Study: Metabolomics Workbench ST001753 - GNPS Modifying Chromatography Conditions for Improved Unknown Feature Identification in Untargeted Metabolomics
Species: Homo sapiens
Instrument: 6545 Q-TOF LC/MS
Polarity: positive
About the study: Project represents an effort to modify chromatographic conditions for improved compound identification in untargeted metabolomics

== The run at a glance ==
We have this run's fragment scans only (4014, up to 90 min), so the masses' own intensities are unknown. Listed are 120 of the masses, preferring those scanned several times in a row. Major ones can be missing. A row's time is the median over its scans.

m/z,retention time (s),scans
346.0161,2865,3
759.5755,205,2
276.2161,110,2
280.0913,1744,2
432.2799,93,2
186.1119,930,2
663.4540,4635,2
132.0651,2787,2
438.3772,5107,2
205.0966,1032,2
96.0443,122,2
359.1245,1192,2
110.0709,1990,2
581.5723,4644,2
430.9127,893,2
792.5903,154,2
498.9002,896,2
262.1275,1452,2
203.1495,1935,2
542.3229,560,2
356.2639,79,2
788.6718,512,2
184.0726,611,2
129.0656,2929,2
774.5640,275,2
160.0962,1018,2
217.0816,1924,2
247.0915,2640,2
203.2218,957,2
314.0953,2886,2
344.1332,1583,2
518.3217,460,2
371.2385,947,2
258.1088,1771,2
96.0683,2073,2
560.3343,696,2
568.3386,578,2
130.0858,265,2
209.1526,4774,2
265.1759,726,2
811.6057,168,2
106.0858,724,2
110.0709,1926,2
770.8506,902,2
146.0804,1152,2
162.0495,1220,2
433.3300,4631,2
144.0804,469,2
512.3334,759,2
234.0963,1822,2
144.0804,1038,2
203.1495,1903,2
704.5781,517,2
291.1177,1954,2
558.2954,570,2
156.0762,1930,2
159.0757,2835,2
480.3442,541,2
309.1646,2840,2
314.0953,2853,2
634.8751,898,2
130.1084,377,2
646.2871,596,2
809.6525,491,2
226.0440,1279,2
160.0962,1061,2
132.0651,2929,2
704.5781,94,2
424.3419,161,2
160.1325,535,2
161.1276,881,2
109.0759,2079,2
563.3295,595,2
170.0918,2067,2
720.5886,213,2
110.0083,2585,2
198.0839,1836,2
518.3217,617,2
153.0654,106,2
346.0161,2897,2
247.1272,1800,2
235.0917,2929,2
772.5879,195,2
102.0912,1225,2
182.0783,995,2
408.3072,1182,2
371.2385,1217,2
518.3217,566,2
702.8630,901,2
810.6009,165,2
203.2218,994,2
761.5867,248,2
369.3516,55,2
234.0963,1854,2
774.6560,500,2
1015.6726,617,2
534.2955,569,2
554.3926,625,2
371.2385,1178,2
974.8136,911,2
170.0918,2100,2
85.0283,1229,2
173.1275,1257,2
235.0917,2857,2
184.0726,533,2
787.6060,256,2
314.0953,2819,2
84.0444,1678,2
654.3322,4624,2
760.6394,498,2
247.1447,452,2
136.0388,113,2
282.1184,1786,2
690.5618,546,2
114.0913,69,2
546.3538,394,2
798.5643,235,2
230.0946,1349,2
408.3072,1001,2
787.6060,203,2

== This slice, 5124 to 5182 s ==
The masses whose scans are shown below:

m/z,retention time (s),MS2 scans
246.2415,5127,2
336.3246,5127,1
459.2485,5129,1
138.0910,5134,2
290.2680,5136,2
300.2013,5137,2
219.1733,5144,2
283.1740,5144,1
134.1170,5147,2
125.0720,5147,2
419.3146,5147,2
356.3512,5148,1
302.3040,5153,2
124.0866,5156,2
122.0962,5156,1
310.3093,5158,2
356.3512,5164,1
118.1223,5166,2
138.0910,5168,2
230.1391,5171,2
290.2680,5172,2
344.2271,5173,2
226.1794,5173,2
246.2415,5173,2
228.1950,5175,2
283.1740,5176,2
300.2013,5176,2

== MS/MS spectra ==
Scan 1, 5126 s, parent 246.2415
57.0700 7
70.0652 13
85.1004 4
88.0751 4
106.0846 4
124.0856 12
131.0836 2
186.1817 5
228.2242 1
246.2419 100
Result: Composition C14H32NO2+; not identified further. This scan alone may not settle the call.
Structure candidates, most likely first:
- Myristic acid, CCCCCCCCCCCCCC(=O)O as [M+NH4]+: 27%
- 2-[decyl(2-hydroxyethyl)amino]ethanol, CCCCCCCCCCN(CCO)CCO as [M+H]+: 25%
- not listed: 48%
Peak formulas, by exact mass:
- 57.0700 C4H9+
- 70.0652 C4H8N+
- 85.1004 C6H13+
- 88.0751 C4H10NO+
- 246.2419 C14H32NO2+ (precursor)

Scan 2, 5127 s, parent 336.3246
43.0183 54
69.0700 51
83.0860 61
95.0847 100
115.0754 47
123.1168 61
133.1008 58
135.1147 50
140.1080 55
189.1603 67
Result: Composition C22H42NO+; not identified further.

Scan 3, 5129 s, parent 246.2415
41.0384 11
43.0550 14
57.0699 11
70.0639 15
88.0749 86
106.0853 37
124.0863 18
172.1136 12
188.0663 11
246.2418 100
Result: Composition C14H32NO2+; not identified further.
Peak formulas, by exact mass:
- 41.0384 C3H5+
- 43.0550 C3H7+
- 57.0699 C4H9+
- 88.0749 C4H10NO+
- 106.0853 C4H12NO2+
- 246.2418 C14H32NO2+ (precursor)

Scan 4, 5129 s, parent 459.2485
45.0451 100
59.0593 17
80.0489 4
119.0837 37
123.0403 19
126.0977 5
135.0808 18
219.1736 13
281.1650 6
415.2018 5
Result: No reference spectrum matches. Formula: undetermined. Small ions: 135.0808 C9H11O+, 59.0593 C2H7N2+.

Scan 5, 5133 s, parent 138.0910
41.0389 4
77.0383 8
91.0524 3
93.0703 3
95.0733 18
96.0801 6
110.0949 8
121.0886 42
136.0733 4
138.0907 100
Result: Ion C8H12NO+, likely [M+H]+ of C8H11NO; structure open.
Structure candidates, most likely first:
- 2,4,6-Trimethylpyridine 1-oxide, Cc1cc(C)[n+]([O-])c(C)c1 as [M+H]+: 25%
- 1-hydroxy-2,4,5-trimethylpyridin-1-ium, Cc1cc(C)[n+](O)cc1C as [M]+: 13%
- 1-hydroxy-2,3,6-trimethylpyridin-1-ium, Cc1ccc(C)[n+](O)c1C as [M]+: 9%
- 1-hydroxy-2,3,4-trimethylpyridin-1-ium, Cc1cc[n+](O)c(C)c1C as [M]+: 7%
- 2,3,5-trimethyl-1-oxidopyridin-1-ium, Cc1cc(C)c(C)[n+]([O-])c1 as [M+H]+: 4%
- not listed: 42%
Peak formulas, by exact mass:
- 41.0389 C3H5+
- 77.0383 C6H5+
- 93.0703 C7H9+
- 96.0801 C6H10N+
- 121.0886 C8H11N+•
- 138.0907 C8H12NO+ (precursor)

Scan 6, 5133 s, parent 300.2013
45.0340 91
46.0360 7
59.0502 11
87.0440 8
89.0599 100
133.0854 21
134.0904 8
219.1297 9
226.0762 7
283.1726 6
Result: Likely Hexaethylene glycol, OCCOCCOCCOCCOCCOCCO (C12H26O7, [M+NH4]+).
Structure candidates for C12H26O7 [M+NH4]+, most likely first:
- Hexaethylene glycol, OCCOCCOCCOCCOCCOCCO: 88%
- not listed: 12%
Peak formulas, by exact mass:
- 45.0340 C2H5O+
- 87.0440 C4H7O2+
- 89.0599 C4H9O2+
- 133.0854 C6H13O3+

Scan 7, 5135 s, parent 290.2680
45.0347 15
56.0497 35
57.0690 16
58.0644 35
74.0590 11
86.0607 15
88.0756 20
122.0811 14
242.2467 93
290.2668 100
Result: Ion C16H36NO3+, likely [M+H]+ of C16H35NO3; structure open.
Structure candidates for C16H35NO3 [M+H]+, most likely first:
- N,N-bis(2-hydroxyethyl)dodecan-1-amine oxide, CCCCCCCCCCCC[N+]([O-])(CCO)CCO: 49%
- not listed: 51%
Peak formulas, by exact mass:
- 56.0497 C3H6N+
- 57.0690 C4H9+
- 58.0644 C3H8N+
- 74.0590 C3H8NO+
- 86.0607 C4H8NO+
- 88.0756 C4H10NO+
- 122.0811 C4H12NO3+
- 242.2467 C15H32NO+
- 290.2668 C16H36NO3+ (precursor)

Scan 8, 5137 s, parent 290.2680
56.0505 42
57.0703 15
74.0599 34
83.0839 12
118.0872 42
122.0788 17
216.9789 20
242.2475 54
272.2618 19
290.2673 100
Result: Composition C16H36NO3+; not identified further. This scan alone may not settle the call.

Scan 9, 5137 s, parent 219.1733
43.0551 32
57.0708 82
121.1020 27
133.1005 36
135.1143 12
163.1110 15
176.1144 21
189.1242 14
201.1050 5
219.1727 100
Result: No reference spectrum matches. Ranked ion formulas (unconfirmed): C15H23O+, score 0.78. If C15H23O+: assigned ions: 163.1110 C11H15O+, 133.1005 C10H13+, 121.1020 C9H13+, 57.0708 C4H9+, 43.0551 C3H7+. Precursor loses C4H8 to 163.1110.

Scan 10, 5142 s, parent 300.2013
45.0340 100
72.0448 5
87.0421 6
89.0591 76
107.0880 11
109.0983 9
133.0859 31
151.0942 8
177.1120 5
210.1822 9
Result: Likely Hexaethylene glycol, OCCOCCOCCOCCOCCOCCO (C12H26O7, [M+NH4]+).
Structure candidates for C12H26O7 [M+NH4]+, most likely first:
- Hexaethylene glycol, OCCOCCOCCOCCOCCOCCO: 89%
- not listed: 11%
Peak formulas, by exact mass:
- 45.0340 C2H5O+
- 89.0591 C4H9O2+
- 133.0859 C6H13O3+

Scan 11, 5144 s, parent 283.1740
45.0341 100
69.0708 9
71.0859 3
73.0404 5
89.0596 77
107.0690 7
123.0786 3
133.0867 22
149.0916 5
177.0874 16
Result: Hexaethylene glycol, OCCOCCOCCOCCOCCOCCO; C12H26O7, [M+H]+. No standard was run.
Structure candidates for C12H26O7 [M+H]+, most likely first:
- Hexaethylene glycol, OCCOCCOCCOCCOCCOCCO: 95%
- not listed: 5%
Peak formulas, by exact mass:
- 45.0341 C2H5O+
- 89.0596 C4H9O2+
- 133.0867 C6H13O3+

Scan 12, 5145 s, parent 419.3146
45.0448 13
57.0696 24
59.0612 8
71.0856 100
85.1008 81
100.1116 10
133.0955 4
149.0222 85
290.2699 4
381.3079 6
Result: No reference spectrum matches. Formula: undetermined. Small ions: 100.1116 C6H14N+, 85.1008 C6H13+, 71.0856 C5H11+, 59.0612 C2H7N2+, 57.0696 C4H9+.

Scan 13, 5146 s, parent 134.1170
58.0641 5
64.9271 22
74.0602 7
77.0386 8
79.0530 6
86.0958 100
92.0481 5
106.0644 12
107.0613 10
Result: Ion C6H16NO2+, likely [M+H]+ of C6H15NO2; structure open. This scan alone may not settle the call.
Peak formulas, by exact mass:
- 58.0641 C3H8N+
- 74.0602 C3H8NO+
- 86.0958 C5H12N+

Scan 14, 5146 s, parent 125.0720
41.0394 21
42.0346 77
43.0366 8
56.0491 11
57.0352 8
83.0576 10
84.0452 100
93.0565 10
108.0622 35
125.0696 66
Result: Composition C6H9N2O+; not identified further.
Peak formulas, by exact mass:
- 41.0394 C3H5+
- 42.0346 C2H4N+
- 56.0491 C3H6N+
- 84.0452 C4H6NO+
- 125.0696 C6H9N2O+ (precursor)

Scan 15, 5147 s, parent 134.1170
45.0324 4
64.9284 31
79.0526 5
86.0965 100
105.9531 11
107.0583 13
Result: Ion C6H16NO2+, likely [M+H]+ of C6H15NO2; structure open.
Peak formulas, by exact mass:
- 86.0965 C5H12N+

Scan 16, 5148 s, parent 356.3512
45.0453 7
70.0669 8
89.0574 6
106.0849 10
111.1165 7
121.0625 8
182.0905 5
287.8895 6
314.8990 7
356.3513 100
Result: Ion formula probably C22H46NO2+.

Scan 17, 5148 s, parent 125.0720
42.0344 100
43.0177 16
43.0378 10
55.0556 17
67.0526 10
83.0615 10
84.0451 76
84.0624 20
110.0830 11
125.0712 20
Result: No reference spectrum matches. Formula: undetermined. Precursor loses C2H2O to 83.0615. Small ions: 84.0451 C4H6NO+, 43.0177 C2H3O+, 42.0344 C2H4N+.

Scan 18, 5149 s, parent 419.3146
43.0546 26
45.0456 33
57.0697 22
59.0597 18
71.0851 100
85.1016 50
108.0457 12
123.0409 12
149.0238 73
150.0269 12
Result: [M+H]+ of C26H42O4. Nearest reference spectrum Bis(3,5,5-trimethylhexyl) phthalate, CC(CCOC(=O)c1ccccc1C(=O)OCCC(C)CC(C)(C)C)CC(C)(C)C; the fit is partial, so an isomer is as likely.
Peak formulas, by exact mass:
- 43.0546 C3H7+
- 57.0697 C4H9+
- 71.0851 C5H11+
- 85.1016 C6H13+
- 149.0238 C8H5O3+

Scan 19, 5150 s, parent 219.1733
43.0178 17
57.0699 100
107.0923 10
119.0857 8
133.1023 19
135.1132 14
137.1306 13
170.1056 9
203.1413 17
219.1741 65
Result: Ion formula probably C15H23O+. This spectrum alone may not be enough to confirm it.
Structure candidates for C15H22O [M+H]+, most likely first:
- C=C1C=C(C(C)(C)C)C(=O)C(C(C)(C)C)=C1: 13%
- 3,5-Di-tert-butylbenzaldehyde, CC(C)(C)c1cc(C=O)cc(C(C)(C)C)c1: 4%
- not listed: 83%
Peak formulas, by exact mass:
- 43.0178 C2H3O+
- 57.0699 C4H9+
- 119.0857 C9H11+
- 219.1741 C15H23O+ (precursor)

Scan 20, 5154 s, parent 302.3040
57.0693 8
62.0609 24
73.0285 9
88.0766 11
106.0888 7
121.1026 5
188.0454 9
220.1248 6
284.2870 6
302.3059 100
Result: Composition C18H40NO2+; not identified further.

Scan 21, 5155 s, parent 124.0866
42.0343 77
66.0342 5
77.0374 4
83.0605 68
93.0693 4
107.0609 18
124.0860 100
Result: Composition C6H10N3+; not identified further.
Peak formulas, by exact mass:
- 42.0343 C2H4N+
- 66.0342 C4H4N+
- 83.0605 C4H7N2+
- 107.0609 C6H7N2+
- 124.0860 C6H10N3+ (precursor)

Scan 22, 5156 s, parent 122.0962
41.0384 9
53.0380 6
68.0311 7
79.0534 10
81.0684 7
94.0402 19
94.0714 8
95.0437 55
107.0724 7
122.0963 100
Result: Ion C8H12N+, likely [M+H]+ of C8H11N; structure open.

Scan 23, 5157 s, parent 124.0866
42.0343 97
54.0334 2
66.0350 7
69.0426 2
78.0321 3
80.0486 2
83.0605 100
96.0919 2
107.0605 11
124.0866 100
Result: Composition C6H10N3+; not identified further.
Peak formulas, by exact mass:
- 42.0343 C2H4N+
- 83.0605 C4H7N2+
- 107.0605 C6H7N2+
- 124.0866 C6H10N3+ (precursor)

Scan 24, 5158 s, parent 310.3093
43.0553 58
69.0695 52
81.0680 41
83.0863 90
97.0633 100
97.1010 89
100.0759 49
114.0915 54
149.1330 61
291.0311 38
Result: Composition C20H40NO+; not identified further.

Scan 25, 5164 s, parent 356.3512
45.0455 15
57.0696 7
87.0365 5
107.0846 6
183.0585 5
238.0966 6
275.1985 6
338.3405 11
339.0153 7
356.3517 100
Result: Ion formula probably C22H46NO2+.

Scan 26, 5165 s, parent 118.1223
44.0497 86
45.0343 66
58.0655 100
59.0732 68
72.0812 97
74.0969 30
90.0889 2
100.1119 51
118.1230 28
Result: Putatively N,N-Diethylethanolamine (C6H15NO, [M+H]+): CCN(CC)CCO.
Peak formulas, by exact mass:
- 44.0497 C2H6N+
- 45.0343 C2H5O+
- 58.0655 C3H8N+
- 72.0812 C4H10N+
- 74.0969 C4H12N+
- 100.1119 C6H14N+
- 118.1230 C6H16NO+ (precursor)

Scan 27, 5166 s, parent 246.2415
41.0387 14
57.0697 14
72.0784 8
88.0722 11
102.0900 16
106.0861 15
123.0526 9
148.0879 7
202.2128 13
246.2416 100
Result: Ion formula probably C14H32NO2+. This spectrum alone may not be enough to confirm it.

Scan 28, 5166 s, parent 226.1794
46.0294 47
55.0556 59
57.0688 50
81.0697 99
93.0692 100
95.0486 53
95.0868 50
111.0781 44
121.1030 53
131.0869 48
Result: Composition C13H24NO2+; not identified further.
Peak formulas, by exact mass:
- 46.0294 CH4NO+
- 57.0688 C4H9+
- 81.0697 C6H9+
- 93.0692 C7H9+
- 95.0486 C6H7O+

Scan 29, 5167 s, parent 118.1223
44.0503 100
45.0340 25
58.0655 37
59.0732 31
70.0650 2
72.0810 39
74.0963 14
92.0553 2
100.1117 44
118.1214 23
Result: Level 2: N,N-Diethylethanolamine | C6H15NO | [M+H]+ | CCN(CC)CCO.
Peak formulas, by exact mass:
- 44.0503 C2H6N+
- 45.0340 C2H5O+
- 58.0655 C3H8N+
- 70.0650 C4H8N+
- 72.0810 C4H10N+
- 74.0963 C4H12N+
- 100.1117 C6H14N+
- 118.1214 C6H16NO+ (precursor)

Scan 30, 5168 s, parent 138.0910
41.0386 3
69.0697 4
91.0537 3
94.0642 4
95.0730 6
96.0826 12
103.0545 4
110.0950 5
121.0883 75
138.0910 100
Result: Composition C8H12NO+; not identified further.
Structure candidates, most likely first:
- 2,4,6-Trimethylpyridine 1-oxide, Cc1cc(C)[n+]([O-])c(C)c1 as [M+H]+: 9%
- 1-hydroxy-3,4,5-trimethylpyridin-1-ium, Cc1c[n+](O)cc(C)c1C as [M]+: 7%
- 1-hydroxy-2,3,6-trimethylpyridin-1-ium, Cc1ccc(C)[n+](O)c1C as [M]+: 6%
- not listed: 78%
Peak formulas, by exact mass:
- 41.0386 C3H5+
- 69.0697 C5H9+
- 91.0537 C7H7+
- 94.0642 C6H8N+
- 103.0545 C8H7+
- 121.0883 C8H11N+•
- 138.0910 C8H12NO+ (precursor)

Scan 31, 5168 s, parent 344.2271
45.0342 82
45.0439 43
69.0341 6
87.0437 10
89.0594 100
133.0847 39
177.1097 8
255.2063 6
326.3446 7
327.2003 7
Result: heptaethylene glycol, OCCOCCOCCOCCOCCOCCOCCO; C14H30O8, [M+NH4]+. No standard was run.
Structure candidates for C14H30O8 [M+NH4]+, most likely first:
- heptaethylene glycol, OCCOCCOCCOCCOCCOCCOCCO: 96%
- not listed: 4%
Peak formulas, by exact mass:
- 45.0342 C2H5O+
- 69.0341 C4H5O+
- 87.0437 C4H7O2+
- 89.0594 C4H9O2+
- 327.2003 C14H31O8+

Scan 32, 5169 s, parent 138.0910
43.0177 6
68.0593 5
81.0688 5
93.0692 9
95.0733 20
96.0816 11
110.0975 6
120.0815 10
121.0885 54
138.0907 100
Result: Ion C8H12NO+, likely [M+H]+ of C8H11NO; structure open.
Structure candidates, most likely first:
- 2,4,6-Trimethylpyridine 1-oxide, Cc1cc(C)[n+]([O-])c(C)c1 as [M+H]+: 25%
- 1-hydroxy-2,4,5-trimethylpyridin-1-ium, Cc1cc(C)[n+](O)cc1C as [M]+: 13%
- 1-hydroxy-2,3,6-trimethylpyridin-1-ium, Cc1ccc(C)[n+](O)c1C as [M]+: 9%
- 1-hydroxy-2,3,4-trimethylpyridin-1-ium, Cc1cc[n+](O)c(C)c1C as [M]+: 7%
- 2,3,5-trimethyl-1-oxidopyridin-1-ium, Cc1cc(C)c(C)[n+]([O-])c1 as [M+H]+: 4%
- not listed: 42%
Peak formulas, by exact mass:
- 43.0177 C2H3O+
- 81.0688 C6H9+
- 93.0692 C7H9+
- 96.0816 C6H10N+
- 120.0815 C8H10N+
- 121.0885 C8H11N+•
- 138.0907 C8H12NO+ (precursor)

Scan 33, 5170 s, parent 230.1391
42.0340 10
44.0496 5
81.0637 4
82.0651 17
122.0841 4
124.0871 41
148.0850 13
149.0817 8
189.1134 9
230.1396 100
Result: Ion formula probably C12H16N5+.
Peak formulas, by exact mass:
- 42.0340 C2H4N+
- 44.0496 C2H6N+
- 82.0651 C5H8N+
- 122.0841 C7H10N2+•
- 124.0871 C6H10N3+
- 149.0817 C7H9N4+
- 189.1134 C10H13N4+
- 230.1396 C12H16N5+ (precursor)

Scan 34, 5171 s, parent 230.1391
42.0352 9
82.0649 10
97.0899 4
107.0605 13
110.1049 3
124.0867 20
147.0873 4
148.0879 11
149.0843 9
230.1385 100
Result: Ion formula probably C12H16N5+. This spectrum alone may not be enough to confirm it.
Peak formulas, by exact mass:
- 82.0649 C5H8N+
- 107.0605 C6H7N2+
- 124.0867 C6H10N3+
- 230.1385 C12H16N5+ (precursor)

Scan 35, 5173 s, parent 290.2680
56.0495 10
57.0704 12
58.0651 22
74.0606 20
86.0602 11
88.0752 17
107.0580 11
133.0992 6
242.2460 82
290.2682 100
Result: [M+H]+ of C16H35NO3; a weak lead is N,N-bis(2-hydroxyethyl)dodecan-1-amine oxide, CCCCCCCCCCCC[N+]([O-])(CCO)CCO or something close to it.
Structure candidates for C16H35NO3 [M+H]+, most likely first:
- N,N-bis(2-hydroxyethyl)dodecan-1-amine oxide, CCCCCCCCCCCC[N+]([O-])(CCO)CCO: 38%
- not listed: 62%
Peak formulas, by exact mass:
- 56.0495 C3H6N+
- 57.0704 C4H9+
- 58.0651 C3H8N+
- 74.0606 C3H8NO+
- 86.0602 C4H8NO+
- 88.0752 C4H10NO+
- 242.2460 C15H32NO+
- 290.2682 C16H36NO3+ (precursor)

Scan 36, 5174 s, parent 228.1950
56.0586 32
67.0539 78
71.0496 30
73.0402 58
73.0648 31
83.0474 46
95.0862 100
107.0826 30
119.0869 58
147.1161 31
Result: Composition C13H26NO2+; not identified further.
Peak formulas, by exact mass:
- 67.0539 C5H7+
- 71.0496 C4H7O+
- 73.0648 C4H9O+
- 95.0862 C7H11+
- 147.1161 C11H15+

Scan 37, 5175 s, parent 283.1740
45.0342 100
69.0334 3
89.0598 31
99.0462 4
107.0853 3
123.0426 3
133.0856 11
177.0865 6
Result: Hexaethylene glycol, OCCOCCOCCOCCOCCOCCO; C12H26O7, [M+H]+. No standard was run. Class: Organooxygen compounds.
Structure candidates for C12H26O7 [M+H]+, most likely first:
- Hexaethylene glycol, OCCOCCOCCOCCOCCOCCO: 95%
- not listed: 5%
Peak formulas, by exact mass:
- 45.0342 C2H5O+
- 89.0598 C4H9O2+
- 133.0856 C6H13O3+

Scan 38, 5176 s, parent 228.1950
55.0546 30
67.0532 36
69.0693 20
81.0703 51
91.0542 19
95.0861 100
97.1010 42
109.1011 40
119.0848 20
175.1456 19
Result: Composition C13H26NO2+; not identified further.
Peak formulas, by exact mass:
- 55.0546 C4H7+
- 67.0532 C5H7+
- 69.0693 C5H9+
- 81.0703 C6H9+
- 91.0542 C7H7+
- 95.0861 C7H11+
- 97.1010 C7H13+
- 109.1011 C8H13+
- 119.0848 C9H11+

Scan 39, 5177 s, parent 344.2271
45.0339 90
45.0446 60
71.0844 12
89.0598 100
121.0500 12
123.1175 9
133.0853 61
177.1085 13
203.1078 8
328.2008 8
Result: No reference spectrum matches. Formula: undetermined. Small ions: 123.1175 C9H15+, 89.0598 C4H9O2+, 45.0339 C2H5O+.

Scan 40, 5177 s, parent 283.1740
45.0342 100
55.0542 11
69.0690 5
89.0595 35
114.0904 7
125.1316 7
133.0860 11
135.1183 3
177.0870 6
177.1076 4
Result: Hexaethylene glycol, OCCOCCOCCOCCOCCOCCO; C12H26O7, [M+H]+. No standard was run. Class: Organooxygen compounds.
Structure candidates for C12H26O7 [M+H]+, most likely first:
- Hexaethylene glycol, OCCOCCOCCOCCOCCOCCO: 94%
- not listed: 6%
Peak formulas, by exact mass:
- 45.0342 C2H5O+
- 55.0542 C4H7+
- 69.0690 C5H9+
- 89.0595 C4H9O2+
- 125.1316 C9H17+
- 133.0860 C6H13O3+

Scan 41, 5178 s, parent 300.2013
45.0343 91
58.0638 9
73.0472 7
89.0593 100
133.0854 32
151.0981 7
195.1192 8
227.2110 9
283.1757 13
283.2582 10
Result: Likely Hexaethylene glycol, OCCOCCOCCOCCOCCOCCO (C12H26O7, [M+NH4]+).
Structure candidates for C12H26O7 [M+NH4]+, most likely first:
- Hexaethylene glycol, OCCOCCOCCOCCOCCOCCO: 89%
- not listed: 11%
Peak formulas, by exact mass:
- 45.0343 C2H5O+
- 89.0593 C4H9O2+
- 133.0854 C6H13O3+
- 283.1757 C12H27O7+

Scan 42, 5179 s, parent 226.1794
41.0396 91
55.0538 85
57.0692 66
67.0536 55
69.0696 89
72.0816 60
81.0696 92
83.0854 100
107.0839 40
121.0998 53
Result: Composition C13H24NO2+; not identified further.
Peak formulas, by exact mass:
- 55.0538 C4H7+
- 57.0692 C4H9+
- 67.0536 C5H7+
- 69.0696 C5H9+
- 72.0816 C4H10N+
- 81.0696 C6H9+
- 83.0854 C6H11+

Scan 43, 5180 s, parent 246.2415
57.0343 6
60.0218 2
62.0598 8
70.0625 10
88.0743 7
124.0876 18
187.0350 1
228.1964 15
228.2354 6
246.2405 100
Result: Ion formula probably C14H32NO2+.

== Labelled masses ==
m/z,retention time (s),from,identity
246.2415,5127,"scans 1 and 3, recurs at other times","probably C14H32NO2+ (perhaps background, or a peak's tail)"
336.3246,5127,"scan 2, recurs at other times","probably C22H42NO+ (perhaps background, or a peak's tail)"
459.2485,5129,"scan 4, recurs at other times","not assigned (perhaps background, or a peak's tail)"
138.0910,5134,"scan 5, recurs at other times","probably C8H11NO [M+H]+ (perhaps background, or a peak's tail)"
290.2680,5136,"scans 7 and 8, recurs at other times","probably C16H35NO3 [M+H]+ (perhaps background, or a peak's tail)"
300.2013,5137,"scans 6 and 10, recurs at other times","likely Hexaethylene glycol, C12H26O7 [M+NH4]+, usually a lab contaminant (perhaps background, or a peak's tail)"
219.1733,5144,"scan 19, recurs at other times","tentatively C15H23O+ (perhaps background, or a peak's tail)"
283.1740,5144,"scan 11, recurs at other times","Hexaethylene glycol, C12H26O7 [M+H]+, usually a lab contaminant (perhaps background, or a peak's tail)"
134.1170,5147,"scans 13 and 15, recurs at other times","probably C6H15NO2 [M+H]+ (perhaps background, or a peak's tail)"
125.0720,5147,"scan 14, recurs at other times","C6H9N2O+ (perhaps background, or a peak's tail)"
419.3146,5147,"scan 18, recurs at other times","tentatively Bis(3,5,5-trimethylhexyl) phthalate or an isomer, C26H42O4 [M+H]+, usually a lab contaminant (perhaps background, or a peak's tail)"
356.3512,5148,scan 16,tentatively C22H46NO2+
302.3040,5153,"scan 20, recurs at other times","probably C18H40NO2+ (perhaps background, or a peak's tail)"
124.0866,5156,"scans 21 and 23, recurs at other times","C6H10N3+ (perhaps background, or a peak's tail)"
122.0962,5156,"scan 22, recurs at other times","probably C8H11N [M+H]+ (perhaps background, or a peak's tail)"
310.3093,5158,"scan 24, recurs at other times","probably C20H40NO+ (perhaps background, or a peak's tail)"
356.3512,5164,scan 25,tentatively C22H46NO2+
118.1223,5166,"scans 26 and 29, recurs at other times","putatively N,N-Diethylethanolamine, C6H15NO [M+H]+, usually a lab contaminant (perhaps background, or a peak's tail)"
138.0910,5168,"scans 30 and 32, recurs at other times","probably C8H11NO [M+H]+ (perhaps background, or a peak's tail)"
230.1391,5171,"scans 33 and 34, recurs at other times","tentatively C12H16N5+ (perhaps background, or a peak's tail)"
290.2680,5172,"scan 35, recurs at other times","tentatively N,N-bis(2-hydroxyethyl)dodecan-1-amine oxide or an isomer, C16H35NO3 [M+H]+, usually a lab contaminant (perhaps background, or a peak's tail)"
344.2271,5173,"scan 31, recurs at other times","heptaethylene glycol, C14H30O8 [M+NH4]+, usually a lab contaminant (perhaps background, or a peak's tail)"
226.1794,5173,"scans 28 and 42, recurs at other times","C13H24NO2+ (perhaps background, or a peak's tail)"
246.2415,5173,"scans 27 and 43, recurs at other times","tentatively C14H32NO2+ (perhaps background, or a peak's tail)"
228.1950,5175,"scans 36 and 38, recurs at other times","C13H26NO2+ (perhaps background, or a peak's tail)"
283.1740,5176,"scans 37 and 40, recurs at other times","Hexaethylene glycol, C12H26O7 [M+H]+, usually a lab contaminant (perhaps background, or a peak's tail)"
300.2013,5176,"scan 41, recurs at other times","likely Hexaethylene glycol, C12H26O7 [M+NH4]+, usually a lab contaminant (perhaps background, or a peak's tail)"